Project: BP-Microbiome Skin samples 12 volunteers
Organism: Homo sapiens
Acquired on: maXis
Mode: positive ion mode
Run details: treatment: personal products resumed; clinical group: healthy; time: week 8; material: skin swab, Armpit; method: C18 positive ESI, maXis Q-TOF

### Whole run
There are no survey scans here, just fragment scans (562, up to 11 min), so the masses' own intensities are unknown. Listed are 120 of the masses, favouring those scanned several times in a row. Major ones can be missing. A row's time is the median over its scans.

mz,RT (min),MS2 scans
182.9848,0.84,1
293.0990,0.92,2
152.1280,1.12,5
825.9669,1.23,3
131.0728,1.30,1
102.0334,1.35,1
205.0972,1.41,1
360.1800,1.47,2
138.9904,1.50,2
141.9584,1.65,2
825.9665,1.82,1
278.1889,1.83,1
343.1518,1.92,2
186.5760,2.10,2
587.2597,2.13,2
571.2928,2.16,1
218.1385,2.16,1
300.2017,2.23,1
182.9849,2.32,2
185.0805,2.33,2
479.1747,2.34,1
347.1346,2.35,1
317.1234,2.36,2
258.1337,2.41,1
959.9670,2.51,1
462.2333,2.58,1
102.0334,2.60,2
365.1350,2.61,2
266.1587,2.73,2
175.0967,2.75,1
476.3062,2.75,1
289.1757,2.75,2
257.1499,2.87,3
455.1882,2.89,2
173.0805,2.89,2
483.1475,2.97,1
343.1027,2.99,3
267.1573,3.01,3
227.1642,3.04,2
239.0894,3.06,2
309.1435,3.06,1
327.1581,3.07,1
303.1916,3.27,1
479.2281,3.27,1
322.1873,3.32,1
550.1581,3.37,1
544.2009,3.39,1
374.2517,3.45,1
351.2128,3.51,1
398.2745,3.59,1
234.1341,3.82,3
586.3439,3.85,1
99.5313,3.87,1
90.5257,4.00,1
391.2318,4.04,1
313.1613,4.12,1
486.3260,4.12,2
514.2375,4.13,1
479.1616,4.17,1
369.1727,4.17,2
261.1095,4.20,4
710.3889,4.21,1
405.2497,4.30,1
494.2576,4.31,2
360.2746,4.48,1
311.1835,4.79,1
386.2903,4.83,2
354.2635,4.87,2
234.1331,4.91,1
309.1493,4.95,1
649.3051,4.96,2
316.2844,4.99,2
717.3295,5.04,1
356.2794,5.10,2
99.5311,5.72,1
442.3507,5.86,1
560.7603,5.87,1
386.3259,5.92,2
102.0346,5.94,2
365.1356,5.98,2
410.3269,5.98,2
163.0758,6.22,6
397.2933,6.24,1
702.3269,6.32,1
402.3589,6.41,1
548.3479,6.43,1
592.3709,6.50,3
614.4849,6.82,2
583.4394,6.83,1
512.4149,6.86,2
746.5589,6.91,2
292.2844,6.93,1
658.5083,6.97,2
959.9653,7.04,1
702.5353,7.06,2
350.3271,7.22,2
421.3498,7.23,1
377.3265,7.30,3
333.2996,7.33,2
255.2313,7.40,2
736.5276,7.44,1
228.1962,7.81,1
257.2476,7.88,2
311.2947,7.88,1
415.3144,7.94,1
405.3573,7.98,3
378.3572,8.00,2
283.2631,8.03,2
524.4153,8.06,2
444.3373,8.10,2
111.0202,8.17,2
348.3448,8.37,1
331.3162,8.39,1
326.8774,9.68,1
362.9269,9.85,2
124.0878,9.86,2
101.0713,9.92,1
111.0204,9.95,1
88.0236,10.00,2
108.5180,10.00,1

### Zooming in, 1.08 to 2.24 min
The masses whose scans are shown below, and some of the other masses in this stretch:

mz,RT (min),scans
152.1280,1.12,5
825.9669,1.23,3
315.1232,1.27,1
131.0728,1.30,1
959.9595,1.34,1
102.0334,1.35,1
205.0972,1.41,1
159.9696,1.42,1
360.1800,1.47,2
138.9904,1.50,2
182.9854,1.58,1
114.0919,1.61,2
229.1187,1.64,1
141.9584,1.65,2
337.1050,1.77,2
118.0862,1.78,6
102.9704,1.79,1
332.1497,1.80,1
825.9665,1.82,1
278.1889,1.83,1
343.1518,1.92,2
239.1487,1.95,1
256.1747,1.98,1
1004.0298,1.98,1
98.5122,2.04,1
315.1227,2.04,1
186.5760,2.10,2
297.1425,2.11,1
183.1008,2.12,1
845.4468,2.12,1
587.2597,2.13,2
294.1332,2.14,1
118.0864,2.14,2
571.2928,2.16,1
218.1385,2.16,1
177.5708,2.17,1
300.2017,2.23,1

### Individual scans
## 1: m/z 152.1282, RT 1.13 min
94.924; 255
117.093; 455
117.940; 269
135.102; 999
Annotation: The ion is C6H18NO3+.
Chance of each structure for C6H14O3 [M+NH4]+:
1,1'-oxydi-2-propanol, CC(O)COCC(C)O, p=0.25
none of these, p=0.75

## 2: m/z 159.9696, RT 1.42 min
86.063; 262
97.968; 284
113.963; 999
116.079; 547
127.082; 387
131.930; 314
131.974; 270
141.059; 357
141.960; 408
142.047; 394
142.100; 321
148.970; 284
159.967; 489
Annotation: Losses from the precursor: CO to 131.974. Best ion formula, uncertain: C4H2NO4S+. A better scan would help confirm this.

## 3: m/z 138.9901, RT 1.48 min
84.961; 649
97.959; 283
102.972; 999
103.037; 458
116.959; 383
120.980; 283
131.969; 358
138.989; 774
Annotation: Likely inorganic or metal-containing ion. A better scan would help confirm this.

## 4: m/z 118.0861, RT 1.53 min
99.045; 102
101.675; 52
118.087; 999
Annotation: The ion is C5H12NO2+. A better scan would help confirm this.

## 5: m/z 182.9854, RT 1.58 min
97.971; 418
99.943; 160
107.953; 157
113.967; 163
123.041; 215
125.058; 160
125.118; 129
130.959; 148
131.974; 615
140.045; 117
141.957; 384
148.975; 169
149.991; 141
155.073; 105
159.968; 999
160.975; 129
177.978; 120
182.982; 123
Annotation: Likely inorganic or metal-containing ion.

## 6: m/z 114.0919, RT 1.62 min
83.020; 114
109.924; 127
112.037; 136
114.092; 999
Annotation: Best ion formula, uncertain: C6H12NO+.

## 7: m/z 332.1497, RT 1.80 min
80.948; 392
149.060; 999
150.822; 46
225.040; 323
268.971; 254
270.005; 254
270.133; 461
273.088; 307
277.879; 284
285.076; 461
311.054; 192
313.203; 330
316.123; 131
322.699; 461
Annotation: Best ion formula, uncertain: C18H22NO5+. Some main peaks are unassigned, so the spectrum may be mixed.

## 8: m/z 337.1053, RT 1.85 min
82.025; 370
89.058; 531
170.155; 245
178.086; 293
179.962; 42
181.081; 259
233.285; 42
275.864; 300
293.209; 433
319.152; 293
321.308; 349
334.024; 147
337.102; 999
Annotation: The ion is C18H18NaO5+. This ion alone may not settle the call.

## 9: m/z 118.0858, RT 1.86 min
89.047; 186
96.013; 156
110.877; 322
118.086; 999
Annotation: Best ion formula, uncertain: C5H12NO2+.

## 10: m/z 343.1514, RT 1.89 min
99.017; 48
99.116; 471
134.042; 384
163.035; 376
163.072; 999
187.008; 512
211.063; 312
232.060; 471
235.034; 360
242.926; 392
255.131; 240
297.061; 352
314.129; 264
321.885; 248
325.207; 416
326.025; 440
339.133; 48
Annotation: Best ion formula, uncertain: C20H23O5+. A better scan would help confirm this. Some main peaks are unassigned, so the spectrum may be mixed.

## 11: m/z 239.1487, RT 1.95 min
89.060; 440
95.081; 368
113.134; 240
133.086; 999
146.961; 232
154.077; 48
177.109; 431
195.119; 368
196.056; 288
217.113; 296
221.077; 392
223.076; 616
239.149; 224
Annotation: The ion is C10H23O6+. A better scan would help confirm this. Some main peaks are unassigned, so the spectrum may be mixed.

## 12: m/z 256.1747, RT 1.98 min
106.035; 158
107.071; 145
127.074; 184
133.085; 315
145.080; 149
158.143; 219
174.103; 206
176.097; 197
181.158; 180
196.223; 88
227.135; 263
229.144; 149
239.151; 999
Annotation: The ion is C10H26NO6+. A better scan would help confirm this.

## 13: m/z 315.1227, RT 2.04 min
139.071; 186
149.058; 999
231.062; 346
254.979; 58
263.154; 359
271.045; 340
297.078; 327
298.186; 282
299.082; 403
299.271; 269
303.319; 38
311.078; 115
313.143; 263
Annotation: Best ion formula, uncertain: C18H19O5+. A better scan would help confirm this. Some main peaks are unassigned, so the spectrum may be mixed.

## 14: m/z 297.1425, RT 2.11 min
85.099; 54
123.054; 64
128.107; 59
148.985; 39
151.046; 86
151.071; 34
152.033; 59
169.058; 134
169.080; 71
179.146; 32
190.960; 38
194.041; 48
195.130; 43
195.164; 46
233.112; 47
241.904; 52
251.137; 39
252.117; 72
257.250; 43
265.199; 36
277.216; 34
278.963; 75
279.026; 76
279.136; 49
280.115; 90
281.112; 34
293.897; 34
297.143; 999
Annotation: Losses from the precursor: NH3 to 280.115, CH2O2 to 251.137. Best ion formula, uncertain: C12H22N2NaO5+.

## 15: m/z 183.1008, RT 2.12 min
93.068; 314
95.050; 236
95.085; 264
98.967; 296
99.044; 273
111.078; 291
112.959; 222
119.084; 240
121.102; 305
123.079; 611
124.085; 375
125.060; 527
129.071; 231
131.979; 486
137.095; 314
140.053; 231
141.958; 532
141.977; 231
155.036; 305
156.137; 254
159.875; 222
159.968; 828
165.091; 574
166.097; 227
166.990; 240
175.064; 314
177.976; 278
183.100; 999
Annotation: Losses from the precursor: H2O to 165.091, CH2O2 to 137.095, C2H4O2 to 123.079, CH2O2 + H2O to 119.084. Best ion formula, uncertain: C10H15O3+. Some main peaks are unassigned, so the spectrum may be mixed.

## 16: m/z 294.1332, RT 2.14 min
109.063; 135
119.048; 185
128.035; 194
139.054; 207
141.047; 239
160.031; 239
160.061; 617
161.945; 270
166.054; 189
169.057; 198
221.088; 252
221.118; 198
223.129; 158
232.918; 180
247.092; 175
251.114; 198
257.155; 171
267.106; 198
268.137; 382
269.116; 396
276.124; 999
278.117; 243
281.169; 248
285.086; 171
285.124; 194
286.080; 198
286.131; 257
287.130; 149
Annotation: Losses from the precursor: H2O to 276.124. Best ion formula, uncertain: C15H20NO5+. A better scan would help confirm this. Some main peaks are unassigned, so the spectrum may be mixed.

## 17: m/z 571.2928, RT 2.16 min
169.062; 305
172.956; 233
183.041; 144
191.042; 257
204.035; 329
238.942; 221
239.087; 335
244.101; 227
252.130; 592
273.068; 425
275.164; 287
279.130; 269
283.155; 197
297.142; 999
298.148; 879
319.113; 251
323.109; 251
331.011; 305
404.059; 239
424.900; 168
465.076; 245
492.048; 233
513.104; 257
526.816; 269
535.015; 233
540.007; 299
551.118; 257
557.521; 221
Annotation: C24H44N4NaO10+; most likely C12H22N2O5 as [2M+Na]+. No structure assigned. This ion alone may not settle the call.

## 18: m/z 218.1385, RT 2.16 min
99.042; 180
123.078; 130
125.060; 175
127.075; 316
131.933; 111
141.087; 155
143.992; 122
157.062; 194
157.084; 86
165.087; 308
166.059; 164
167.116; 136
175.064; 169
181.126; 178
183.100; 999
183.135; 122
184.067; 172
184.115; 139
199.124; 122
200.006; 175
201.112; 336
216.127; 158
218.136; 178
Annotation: Losses from the precursor: NH3 to 201.112, H2O + NH3 to 183.100, C3H9NO2 to 127.075. Assigned ions: 201.112 C10H17O4+, 183.100 C10H15O3+, 127.075 C7H11O2+, 125.060 C7H9O2+. The ion is C10H20NO4+. Some main peaks are unassigned, so the spectrum may be mixed.

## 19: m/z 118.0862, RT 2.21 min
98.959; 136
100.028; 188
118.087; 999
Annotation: The ion is C5H12NO2+.

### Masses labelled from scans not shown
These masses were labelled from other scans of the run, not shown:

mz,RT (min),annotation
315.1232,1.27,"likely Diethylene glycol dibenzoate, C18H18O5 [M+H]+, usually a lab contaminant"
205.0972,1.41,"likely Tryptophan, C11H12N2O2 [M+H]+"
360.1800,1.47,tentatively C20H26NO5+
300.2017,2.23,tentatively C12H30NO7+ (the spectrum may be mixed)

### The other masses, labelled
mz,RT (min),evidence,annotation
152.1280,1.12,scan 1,C6H18NO3+
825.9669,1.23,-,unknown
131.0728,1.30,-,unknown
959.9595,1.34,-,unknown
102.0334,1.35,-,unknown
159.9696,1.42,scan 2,tentatively C4H2NO4S+
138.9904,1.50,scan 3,probably an inorganic or metal-containing ion
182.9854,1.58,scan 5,probably an inorganic or metal-containing ion
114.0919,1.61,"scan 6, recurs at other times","tentatively C6H12NO+ (perhaps background, or a peak's tail)"
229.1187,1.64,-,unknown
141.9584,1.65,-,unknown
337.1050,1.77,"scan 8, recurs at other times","probably C18H18NaO5+ (perhaps background, or a peak's tail)"
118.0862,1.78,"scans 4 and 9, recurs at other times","probably C5H12NO2+ (perhaps background, or a peak's tail)"
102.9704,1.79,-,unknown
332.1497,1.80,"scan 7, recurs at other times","tentatively C18H22NO5+ (the spectrum may be mixed) (perhaps background, or a peak's tail)"
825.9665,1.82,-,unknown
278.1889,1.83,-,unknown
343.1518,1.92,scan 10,tentatively C20H23O5+ (the spectrum may be mixed)
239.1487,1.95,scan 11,probably C10H23O6+ (the spectrum may be mixed)
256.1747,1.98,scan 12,probably C10H26NO6+
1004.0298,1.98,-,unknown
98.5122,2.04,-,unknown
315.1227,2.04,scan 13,tentatively C18H19O5+ (the spectrum may be mixed)
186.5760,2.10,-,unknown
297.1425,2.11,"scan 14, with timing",probably [M+Na]+ of the molecule that gives 571.2928 (C12H22N2O5)
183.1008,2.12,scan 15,tentatively C10H15O3+ (the spectrum may be mixed)
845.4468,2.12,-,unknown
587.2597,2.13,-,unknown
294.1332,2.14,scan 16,tentatively C15H20NO5+ (the spectrum may be mixed)
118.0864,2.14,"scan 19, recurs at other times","probably C5H12NO2+ (perhaps background, or a peak's tail)"
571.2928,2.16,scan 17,probably C12H22N2O5 [2M+Na]+
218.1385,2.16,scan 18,probably C10H20NO4+ (the spectrum may be mixed)
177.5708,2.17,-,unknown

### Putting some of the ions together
- At 2.16 min, 2 masses probably come from one molecule, C12H22N2O5: 571.2928 [2M+Na]+ and 297.1425 [M+Na]+.